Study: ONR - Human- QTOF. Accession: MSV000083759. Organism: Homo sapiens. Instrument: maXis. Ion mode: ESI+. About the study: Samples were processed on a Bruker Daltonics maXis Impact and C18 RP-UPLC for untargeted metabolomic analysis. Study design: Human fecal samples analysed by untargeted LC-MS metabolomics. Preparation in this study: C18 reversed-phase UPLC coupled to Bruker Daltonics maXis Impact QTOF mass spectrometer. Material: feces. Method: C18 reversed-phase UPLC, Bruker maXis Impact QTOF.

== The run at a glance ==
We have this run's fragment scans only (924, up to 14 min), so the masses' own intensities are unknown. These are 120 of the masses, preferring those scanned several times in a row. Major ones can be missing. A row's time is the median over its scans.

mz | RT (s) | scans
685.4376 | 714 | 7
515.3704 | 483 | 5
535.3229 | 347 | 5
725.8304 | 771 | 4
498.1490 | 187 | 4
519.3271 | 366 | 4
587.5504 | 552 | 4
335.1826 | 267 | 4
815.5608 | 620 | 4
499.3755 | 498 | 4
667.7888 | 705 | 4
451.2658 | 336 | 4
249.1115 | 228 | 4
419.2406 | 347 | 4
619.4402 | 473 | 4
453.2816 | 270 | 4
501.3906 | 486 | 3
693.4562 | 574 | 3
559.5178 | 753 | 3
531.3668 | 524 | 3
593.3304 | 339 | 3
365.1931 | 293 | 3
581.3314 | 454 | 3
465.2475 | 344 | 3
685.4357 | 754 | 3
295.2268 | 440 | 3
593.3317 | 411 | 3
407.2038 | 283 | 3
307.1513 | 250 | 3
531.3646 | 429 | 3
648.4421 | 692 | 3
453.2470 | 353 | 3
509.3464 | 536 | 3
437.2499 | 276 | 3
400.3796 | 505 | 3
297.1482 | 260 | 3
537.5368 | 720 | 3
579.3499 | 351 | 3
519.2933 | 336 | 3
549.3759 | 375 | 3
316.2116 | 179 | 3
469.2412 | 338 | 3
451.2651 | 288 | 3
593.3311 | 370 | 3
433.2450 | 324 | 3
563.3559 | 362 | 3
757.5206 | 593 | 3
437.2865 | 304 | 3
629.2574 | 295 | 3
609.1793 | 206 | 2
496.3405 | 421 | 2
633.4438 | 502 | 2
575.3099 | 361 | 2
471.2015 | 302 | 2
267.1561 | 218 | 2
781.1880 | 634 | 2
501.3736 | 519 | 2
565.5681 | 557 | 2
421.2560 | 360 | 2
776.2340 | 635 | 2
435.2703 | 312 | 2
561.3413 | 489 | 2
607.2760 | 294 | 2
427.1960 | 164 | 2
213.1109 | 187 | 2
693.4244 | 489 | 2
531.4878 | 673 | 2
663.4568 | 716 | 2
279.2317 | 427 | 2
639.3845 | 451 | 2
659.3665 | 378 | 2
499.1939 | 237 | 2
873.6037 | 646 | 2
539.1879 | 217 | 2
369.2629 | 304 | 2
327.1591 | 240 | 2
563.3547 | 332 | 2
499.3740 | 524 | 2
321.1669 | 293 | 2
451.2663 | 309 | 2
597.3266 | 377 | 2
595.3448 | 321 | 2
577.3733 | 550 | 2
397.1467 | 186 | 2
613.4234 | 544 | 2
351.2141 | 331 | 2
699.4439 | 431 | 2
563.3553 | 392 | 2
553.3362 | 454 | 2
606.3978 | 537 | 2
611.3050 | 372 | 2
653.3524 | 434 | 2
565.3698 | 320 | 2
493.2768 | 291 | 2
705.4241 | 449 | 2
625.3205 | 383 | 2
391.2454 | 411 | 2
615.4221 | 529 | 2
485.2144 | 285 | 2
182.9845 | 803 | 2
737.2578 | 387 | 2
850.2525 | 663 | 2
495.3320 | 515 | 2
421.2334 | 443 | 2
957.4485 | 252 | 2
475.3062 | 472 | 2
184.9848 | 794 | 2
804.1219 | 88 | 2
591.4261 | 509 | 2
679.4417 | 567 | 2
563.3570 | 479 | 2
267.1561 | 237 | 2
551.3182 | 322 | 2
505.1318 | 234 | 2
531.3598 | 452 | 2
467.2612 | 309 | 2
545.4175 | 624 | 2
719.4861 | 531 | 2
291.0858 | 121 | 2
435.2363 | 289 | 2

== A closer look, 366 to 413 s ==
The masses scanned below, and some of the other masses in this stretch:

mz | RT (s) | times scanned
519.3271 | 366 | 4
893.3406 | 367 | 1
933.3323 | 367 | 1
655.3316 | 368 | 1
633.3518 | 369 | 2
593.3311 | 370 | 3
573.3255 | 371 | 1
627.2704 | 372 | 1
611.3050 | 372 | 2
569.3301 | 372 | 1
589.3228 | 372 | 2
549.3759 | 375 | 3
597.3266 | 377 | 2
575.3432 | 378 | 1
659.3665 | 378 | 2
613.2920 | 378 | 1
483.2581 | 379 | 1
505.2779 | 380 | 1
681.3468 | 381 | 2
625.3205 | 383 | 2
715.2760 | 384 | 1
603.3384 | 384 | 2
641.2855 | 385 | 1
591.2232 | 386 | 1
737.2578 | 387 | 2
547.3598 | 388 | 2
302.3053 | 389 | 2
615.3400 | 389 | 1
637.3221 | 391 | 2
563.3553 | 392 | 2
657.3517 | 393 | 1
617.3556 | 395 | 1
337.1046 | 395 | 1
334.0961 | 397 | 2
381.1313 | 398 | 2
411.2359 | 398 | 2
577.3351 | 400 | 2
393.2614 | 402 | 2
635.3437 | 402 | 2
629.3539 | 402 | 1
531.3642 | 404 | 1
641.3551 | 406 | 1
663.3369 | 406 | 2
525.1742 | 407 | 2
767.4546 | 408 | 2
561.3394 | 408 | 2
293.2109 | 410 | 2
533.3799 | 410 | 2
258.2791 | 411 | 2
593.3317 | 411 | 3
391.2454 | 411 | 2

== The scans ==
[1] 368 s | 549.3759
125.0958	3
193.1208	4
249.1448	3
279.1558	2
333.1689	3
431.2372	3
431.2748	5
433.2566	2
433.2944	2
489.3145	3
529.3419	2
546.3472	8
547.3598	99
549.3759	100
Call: Best ion formula, uncertain: C30H54NaO7+.

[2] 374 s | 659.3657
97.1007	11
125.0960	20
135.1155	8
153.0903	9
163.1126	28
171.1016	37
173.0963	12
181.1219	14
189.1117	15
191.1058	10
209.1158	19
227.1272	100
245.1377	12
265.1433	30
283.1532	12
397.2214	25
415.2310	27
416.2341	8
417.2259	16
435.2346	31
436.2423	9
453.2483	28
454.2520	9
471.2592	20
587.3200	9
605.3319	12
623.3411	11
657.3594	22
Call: Neutral losses: 2 H2O to 623.3411, 3 H2O to 605.3319. By mass alone: 163.1126 C11H15O+, 97.1007 C7H13+. Tentative formulas, best first: C33H55O13+, score 0.40.

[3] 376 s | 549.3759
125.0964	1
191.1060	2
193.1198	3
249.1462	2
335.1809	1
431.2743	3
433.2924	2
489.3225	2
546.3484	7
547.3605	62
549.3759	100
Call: Best ion formula, uncertain: C30H54NaO7+.

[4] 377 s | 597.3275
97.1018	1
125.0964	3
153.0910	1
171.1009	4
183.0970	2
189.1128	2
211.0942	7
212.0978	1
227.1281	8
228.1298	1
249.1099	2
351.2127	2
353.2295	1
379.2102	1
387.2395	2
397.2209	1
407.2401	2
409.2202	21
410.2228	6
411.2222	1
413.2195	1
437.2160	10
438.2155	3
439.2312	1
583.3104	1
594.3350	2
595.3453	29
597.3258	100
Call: Ion formula C29H50NaO11+; adduct and structure open. Class: Glycerolipids.
Peak assignments: 597.3258 precursor | 437.2160 C21H34NaO8+ | 413.2195 C21H33O8+ | 387.2395 C20H35O7+ | 351.2127 C18H32NaO5+ | 249.1099 C12H18NaO4+ | 227.1281 C12H19O4+ | 211.0942 C9H16NaO4+ | 189.1128 C9H17O4+ | 171.1009 C9H15O3+ | 125.0964 C8H13O+

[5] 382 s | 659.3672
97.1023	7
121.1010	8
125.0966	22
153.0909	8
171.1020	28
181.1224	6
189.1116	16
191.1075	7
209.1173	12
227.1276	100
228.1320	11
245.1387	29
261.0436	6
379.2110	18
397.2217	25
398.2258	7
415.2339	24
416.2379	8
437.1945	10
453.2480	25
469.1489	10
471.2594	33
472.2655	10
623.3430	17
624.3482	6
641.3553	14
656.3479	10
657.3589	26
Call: Neutral losses: H2O to 641.3553, 2 H2O to 623.3430. By mass alone: 121.1010 C9H13+, 97.1023 C7H13+.

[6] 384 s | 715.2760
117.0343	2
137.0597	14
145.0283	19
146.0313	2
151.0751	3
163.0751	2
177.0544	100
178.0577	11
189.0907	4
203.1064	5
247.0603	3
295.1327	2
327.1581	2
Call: [M+H]+ of C40H42O12, probably COc1cc(C=CC(=O)OCC(Cc2ccc(O)c(OC)c2)C(COC(=O)C=Cc2ccc(O)c(OC)c2)Cc2ccc(O)c(OC)c2)ccc1O. Class: Dibenzylbutane lignans.
Peak assignments: 203.1064 C13H15O2+ | 177.0544 C10H9O3+ feruloyl acylium | 145.0283 C9H5O2+ | 137.0597 C8H9O2+
Possible structures for C40H42O12 [M+H]+ (probability): COc1cc(C=CC(=O)OCC(Cc2ccc(O)c(OC)c2)C(COC(=O)C=Cc2ccc(O)c(OC)c2)Cc2ccc(O)c(OC)c2)ccc1O 0.72 | COc1ccc(C=CC(=O)OCC(Cc2ccc(O)c(OC)c2)C(COC(=O)C=Cc2ccc(O)c(OC)c2)Cc2ccc(O)c(OC)c2)cc1O 0.04 | something else 0.24

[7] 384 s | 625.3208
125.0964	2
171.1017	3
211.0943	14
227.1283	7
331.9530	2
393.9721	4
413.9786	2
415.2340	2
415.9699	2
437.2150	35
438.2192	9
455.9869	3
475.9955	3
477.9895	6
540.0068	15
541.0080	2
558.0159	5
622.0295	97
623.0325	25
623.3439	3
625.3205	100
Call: Best ion formula, uncertain: C30H50NaO12+. A better scan would help confirm this.

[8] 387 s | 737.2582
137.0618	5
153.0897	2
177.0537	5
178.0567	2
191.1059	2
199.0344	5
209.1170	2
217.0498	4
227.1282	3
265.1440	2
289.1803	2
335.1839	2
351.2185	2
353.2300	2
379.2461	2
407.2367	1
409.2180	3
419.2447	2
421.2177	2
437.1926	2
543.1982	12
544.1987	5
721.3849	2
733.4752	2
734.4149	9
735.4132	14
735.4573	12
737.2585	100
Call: Appears at about the same time as scan 6, and together they fit one molecule, C40H42O12, as [M+H]+ there and [M+Na]+ here. That would make the ion C40H42NaO12+.
Peak assignments: 737.2585 precursor | 419.2447 C24H35O6+ | 351.2185 C20H31O5+ | 289.1803 C18H25O3+ | 265.1440 C15H21O4+ | 227.1282 C12H19O4+ | 217.0498 C12H9O4+ | 209.1170 C12H17O3+ | 153.0897 C7H14NaO2+
Possible structures for C40H42O12 [M+Na]+ (probability): COc1cc(C=CC(=O)OCC(Cc2ccc(O)c(OC)c2)C(COC(=O)C=Cc2ccc(O)c(OC)c2)Cc2ccc(O)c(OC)c2)ccc1O 0.38 | something else 0.62

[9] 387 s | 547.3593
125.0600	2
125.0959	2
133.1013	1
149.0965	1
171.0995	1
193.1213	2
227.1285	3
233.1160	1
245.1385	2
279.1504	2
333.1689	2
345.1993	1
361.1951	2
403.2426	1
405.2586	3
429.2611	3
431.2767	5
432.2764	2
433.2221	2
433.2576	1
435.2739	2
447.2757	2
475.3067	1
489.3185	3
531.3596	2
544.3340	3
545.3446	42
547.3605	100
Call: Best ion formula, uncertain: C30H52NaO7+. A better scan would help confirm this.

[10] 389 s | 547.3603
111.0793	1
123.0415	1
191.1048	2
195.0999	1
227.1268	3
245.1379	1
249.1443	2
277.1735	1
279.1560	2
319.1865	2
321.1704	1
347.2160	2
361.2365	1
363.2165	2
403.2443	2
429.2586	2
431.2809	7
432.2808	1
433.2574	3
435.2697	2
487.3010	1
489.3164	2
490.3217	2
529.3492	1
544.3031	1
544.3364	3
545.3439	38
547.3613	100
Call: Best ion formula, uncertain: C30H52NaO7+.

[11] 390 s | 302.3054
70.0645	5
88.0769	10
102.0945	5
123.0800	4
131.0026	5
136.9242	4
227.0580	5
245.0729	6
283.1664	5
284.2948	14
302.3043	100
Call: C18H40NO2+; most likely C18H39NO2 as [M+H]+. No structure assigned.

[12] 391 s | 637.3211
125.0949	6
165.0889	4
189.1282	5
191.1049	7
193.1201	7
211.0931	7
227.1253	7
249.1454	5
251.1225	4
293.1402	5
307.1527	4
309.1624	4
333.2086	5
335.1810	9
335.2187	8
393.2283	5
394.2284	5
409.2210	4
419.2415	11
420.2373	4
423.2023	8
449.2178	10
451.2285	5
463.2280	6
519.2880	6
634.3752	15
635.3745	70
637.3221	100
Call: No confident match or formula.

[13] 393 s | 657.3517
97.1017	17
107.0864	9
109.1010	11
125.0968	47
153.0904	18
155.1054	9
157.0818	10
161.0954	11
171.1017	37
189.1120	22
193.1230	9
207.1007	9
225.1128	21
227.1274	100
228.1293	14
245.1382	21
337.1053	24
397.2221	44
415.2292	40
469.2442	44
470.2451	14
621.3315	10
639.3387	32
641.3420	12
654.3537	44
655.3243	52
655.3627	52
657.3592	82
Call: Neutral losses: H2O to 639.3387. By mass alone: 125.0968 C8H13O+, 109.1010 C8H13+, 107.0864 C8H11+, 97.1017 C7H13+.

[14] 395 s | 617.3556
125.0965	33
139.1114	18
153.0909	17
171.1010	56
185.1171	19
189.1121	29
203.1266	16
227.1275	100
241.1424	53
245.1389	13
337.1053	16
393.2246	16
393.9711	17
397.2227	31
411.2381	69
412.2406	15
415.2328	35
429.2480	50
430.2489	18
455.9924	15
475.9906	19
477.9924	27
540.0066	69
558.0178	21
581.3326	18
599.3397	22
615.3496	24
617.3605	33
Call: Best ion formula, uncertain: C31H53O12+.
Peak assignments: 617.3605 precursor | 599.3397 C31H51O11+ | 581.3326 C31H49O10+ | 429.2480 C22H37O8+ | 415.2328 C21H35O8+ | 411.2381 C22H35O7+ | 397.2227 C21H33O7+ | 393.2246 C22H33O6+ | 337.1053 C20H17O5+ | 245.1389 C12H21O5+ | 241.1424 C13H21O4+ | 227.1275 C12H19O4+ | 203.1266 C10H19O4+ | 189.1121 C9H17O4+ | 185.1171 C10H17O3+ | 171.1010 C9H15O3+ | 153.0909 C9H13O2+ | 139.1114 C9H15O+ | 125.0965 C8H13O+

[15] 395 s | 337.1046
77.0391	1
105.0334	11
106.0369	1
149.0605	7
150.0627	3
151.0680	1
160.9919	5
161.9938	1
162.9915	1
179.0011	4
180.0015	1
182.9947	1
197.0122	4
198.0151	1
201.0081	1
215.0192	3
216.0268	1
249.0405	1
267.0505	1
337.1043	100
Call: [M+Na]+ of C18H18O5, probably Diethylene glycol dibenzoate, O=C(OCCOCCOC(=O)c1ccccc1)c1ccccc1.

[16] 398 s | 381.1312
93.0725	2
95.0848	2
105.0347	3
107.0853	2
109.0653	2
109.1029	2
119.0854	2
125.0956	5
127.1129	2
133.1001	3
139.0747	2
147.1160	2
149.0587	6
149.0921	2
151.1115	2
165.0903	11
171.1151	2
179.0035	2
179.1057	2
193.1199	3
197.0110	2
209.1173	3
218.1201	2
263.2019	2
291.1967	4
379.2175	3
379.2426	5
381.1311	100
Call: Best ion formula, uncertain: C20H22NaO6+.
Peak assignments: 381.1311 precursor | 209.1173 C12H17O3+ | 165.0903 C10H13O2+ | 151.1115 C10H15O+ | 147.1160 C11H15+ | 139.0747 C8H11O2+ | 127.1129 C8H15O+ | 125.0956 C8H13O+ | 119.0854 C9H11+ | 109.0653 C7H9O+ | 107.0853 C8H11+ | 105.0347 C7H5O+ | 95.0848 C7H11+
Possible structures for C20H22O6 [M+Na]+ (probability): Triethylene glycol dibenzoate, O=C(OCCOCCOCCOC(=O)c1ccccc1)c1ccccc1 0.09 | COc1cc(C=CC(=O)OCCc2ccc(OC)c(OC)c2)ccc1O 0.07 | something else 0.84

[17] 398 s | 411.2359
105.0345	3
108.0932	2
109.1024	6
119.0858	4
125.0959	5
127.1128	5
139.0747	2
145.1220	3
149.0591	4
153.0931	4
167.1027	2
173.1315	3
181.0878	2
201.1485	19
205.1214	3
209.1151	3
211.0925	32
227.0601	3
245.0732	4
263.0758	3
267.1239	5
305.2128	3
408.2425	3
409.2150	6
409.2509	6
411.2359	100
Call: Best ion formula, uncertain: C20H36NaO7+.
Peak assignments: 411.2359 precursor | 305.2128 C19H29O3+ | 211.0925 C9H16NaO4+ | 209.1151 C10H18NaO3+ | 201.1485 C11H21O3+ | 149.0591 C9H9O2+ | 145.1220 C8H17O2+ | 139.0747 C8H11O2+ | 127.1128 C8H15O+ | 125.0959 C8H13O+ | 119.0858 C9H11+ | 109.1024 C8H13+ | 105.0345 C7H5O+

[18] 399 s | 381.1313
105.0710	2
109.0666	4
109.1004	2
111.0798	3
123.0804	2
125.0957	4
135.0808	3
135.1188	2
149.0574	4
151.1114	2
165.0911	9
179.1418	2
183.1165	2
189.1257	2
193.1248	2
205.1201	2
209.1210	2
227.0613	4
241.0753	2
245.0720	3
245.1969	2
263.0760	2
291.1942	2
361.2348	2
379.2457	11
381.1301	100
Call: Best ion formula, uncertain: C20H22NaO6+.

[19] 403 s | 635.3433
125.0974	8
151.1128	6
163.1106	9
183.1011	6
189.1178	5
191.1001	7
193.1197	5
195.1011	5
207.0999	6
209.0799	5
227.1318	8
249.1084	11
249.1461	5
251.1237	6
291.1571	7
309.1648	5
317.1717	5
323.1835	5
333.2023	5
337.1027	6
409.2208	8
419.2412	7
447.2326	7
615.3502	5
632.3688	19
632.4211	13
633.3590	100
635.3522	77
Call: By mass alone: 151.1128 C10H15O+, 125.0974 C8H13O+.

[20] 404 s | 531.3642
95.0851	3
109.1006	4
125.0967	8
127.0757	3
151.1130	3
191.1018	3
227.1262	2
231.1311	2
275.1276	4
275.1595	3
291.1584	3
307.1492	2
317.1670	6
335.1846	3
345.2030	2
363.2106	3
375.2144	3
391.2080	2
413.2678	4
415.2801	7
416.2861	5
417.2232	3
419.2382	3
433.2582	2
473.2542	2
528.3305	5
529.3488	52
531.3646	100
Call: By mass alone: 151.1130 C10H15O+, 95.0851 C7H11+. Tentative formulas, best first: C27H51N2O8+, score 0.17.

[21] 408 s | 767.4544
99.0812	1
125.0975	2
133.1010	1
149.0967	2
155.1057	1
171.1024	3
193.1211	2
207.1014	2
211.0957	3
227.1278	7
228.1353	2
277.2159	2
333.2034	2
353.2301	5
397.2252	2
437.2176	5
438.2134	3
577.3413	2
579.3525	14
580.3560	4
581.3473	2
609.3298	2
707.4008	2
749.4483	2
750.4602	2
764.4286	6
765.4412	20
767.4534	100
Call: By mass alone: 133.1010 C10H13+, 99.0812 C6H11O+.

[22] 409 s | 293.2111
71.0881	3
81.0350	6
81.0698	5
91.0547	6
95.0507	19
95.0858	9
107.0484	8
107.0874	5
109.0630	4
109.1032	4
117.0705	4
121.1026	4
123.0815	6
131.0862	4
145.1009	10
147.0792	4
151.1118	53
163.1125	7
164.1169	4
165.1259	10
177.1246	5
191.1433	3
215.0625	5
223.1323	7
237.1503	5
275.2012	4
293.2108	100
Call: Ion formula C18H29O3+; adduct and structure open.
Peak assignments: 293.2108 precursor | 275.2012 C18H27O2+ | 237.1503 C14H21O3+ | 223.1323 C13H19O3+ | 191.1433 C13H19O+ | 163.1125 C11H15O+ | 151.1118 C10H15O+ | 147.0792 C10H11O+ | 145.1009 C11H13+ | 131.0862 C10H11+ | 123.0815 C8H11O+ | 117.0705 C9H9+ | 107.0484 C7H7O+ | 95.0858 C7H11+ | 91.0547 C7H7+ | 81.0698 C6H9+

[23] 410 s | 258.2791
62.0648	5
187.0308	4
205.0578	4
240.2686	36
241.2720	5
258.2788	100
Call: Ion formula C16H36NO+; adduct and structure open.
Peak assignments: 258.2788 precursor | 240.2686 C16H34N+
Possible structures for C16H35NO [M+H]+ (probability): 14-(dimethylamino)tetradecan-2-ol, CC(O)CCCCCCCCCCCCN(C)C 0.14 | 16-aminohexadecan-1-ol, NCCCCCCCCCCCCCCCCO 0.08 | 1-aminohexadecan-2-ol, CCCCCCCCCCCCCCC(O)CN 0.04 | something else 0.74

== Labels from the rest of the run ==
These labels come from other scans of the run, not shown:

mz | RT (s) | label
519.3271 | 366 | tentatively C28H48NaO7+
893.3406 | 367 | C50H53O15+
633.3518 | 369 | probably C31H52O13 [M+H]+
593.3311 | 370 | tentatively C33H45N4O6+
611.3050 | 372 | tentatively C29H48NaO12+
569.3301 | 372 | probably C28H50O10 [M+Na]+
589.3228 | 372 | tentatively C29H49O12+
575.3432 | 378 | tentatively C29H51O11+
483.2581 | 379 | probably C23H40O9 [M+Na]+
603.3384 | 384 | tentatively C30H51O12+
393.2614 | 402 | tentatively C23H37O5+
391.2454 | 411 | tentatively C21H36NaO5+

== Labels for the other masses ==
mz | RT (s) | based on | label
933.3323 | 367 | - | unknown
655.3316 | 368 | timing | probably [M+Na]+ of the molecule that gives 633.3518 (C31H52O13)
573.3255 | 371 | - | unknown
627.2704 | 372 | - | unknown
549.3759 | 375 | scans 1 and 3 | tentatively C30H54NaO7+
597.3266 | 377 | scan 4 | C29H50NaO11+
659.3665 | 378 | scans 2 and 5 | unknown
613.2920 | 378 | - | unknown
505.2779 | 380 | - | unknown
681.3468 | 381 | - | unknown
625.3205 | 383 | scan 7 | tentatively C30H50NaO12+
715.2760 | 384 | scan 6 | likely COc1cc(C=CC(=O)OCC(Cc2ccc(O)c(OC)c2)C(COC(=O)C=Cc2ccc(O)c(OC)c2)Cc2ccc(O)c(OC)c2)ccc1O, C40H42O12 [M+H]+
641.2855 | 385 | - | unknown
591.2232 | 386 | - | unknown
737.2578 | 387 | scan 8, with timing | probably [M+Na]+ of the molecule that gives 715.2760 (C40H42O12)
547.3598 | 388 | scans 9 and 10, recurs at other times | tentatively C30H52NaO7+ (perhaps background, or a peak's tail)
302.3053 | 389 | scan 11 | probably C18H39NO2 [M+H]+
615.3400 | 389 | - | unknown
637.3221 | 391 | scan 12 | unknown
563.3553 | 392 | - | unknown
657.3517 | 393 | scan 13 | unknown
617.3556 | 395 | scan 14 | tentatively C31H53O12+
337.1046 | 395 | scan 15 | likely Diethylene glycol dibenzoate, C18H18O5 [M+Na]+, usually a lab contaminant
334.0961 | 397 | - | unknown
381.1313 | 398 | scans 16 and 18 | tentatively C20H22NaO6+
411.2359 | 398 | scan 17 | tentatively C20H36NaO7+
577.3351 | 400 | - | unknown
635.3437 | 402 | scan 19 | unknown
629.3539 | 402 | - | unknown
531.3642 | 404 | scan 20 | unknown
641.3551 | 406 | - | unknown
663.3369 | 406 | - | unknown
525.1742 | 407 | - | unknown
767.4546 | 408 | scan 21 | unknown
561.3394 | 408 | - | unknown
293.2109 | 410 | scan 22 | C18H29O3+
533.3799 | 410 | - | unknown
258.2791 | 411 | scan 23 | C16H36NO+
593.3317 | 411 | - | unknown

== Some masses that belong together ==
- At 369 s, 2 masses probably come from one molecule, C31H52O13: 633.3518 [M+H]+ and 655.3316 [M+Na]+.
- At 384 s, 2 masses probably come from one molecule, likely COc1cc(C=CC(=O)OCC(Cc2ccc(O)c(OC)c2)C(COC(=O)C=Cc2ccc(O)c(OC)c2)Cc2ccc(O)c(OC)c2)ccc1O (C40H42O12): 715.2760 [M+H]+ and 737.2578 [M+Na]+.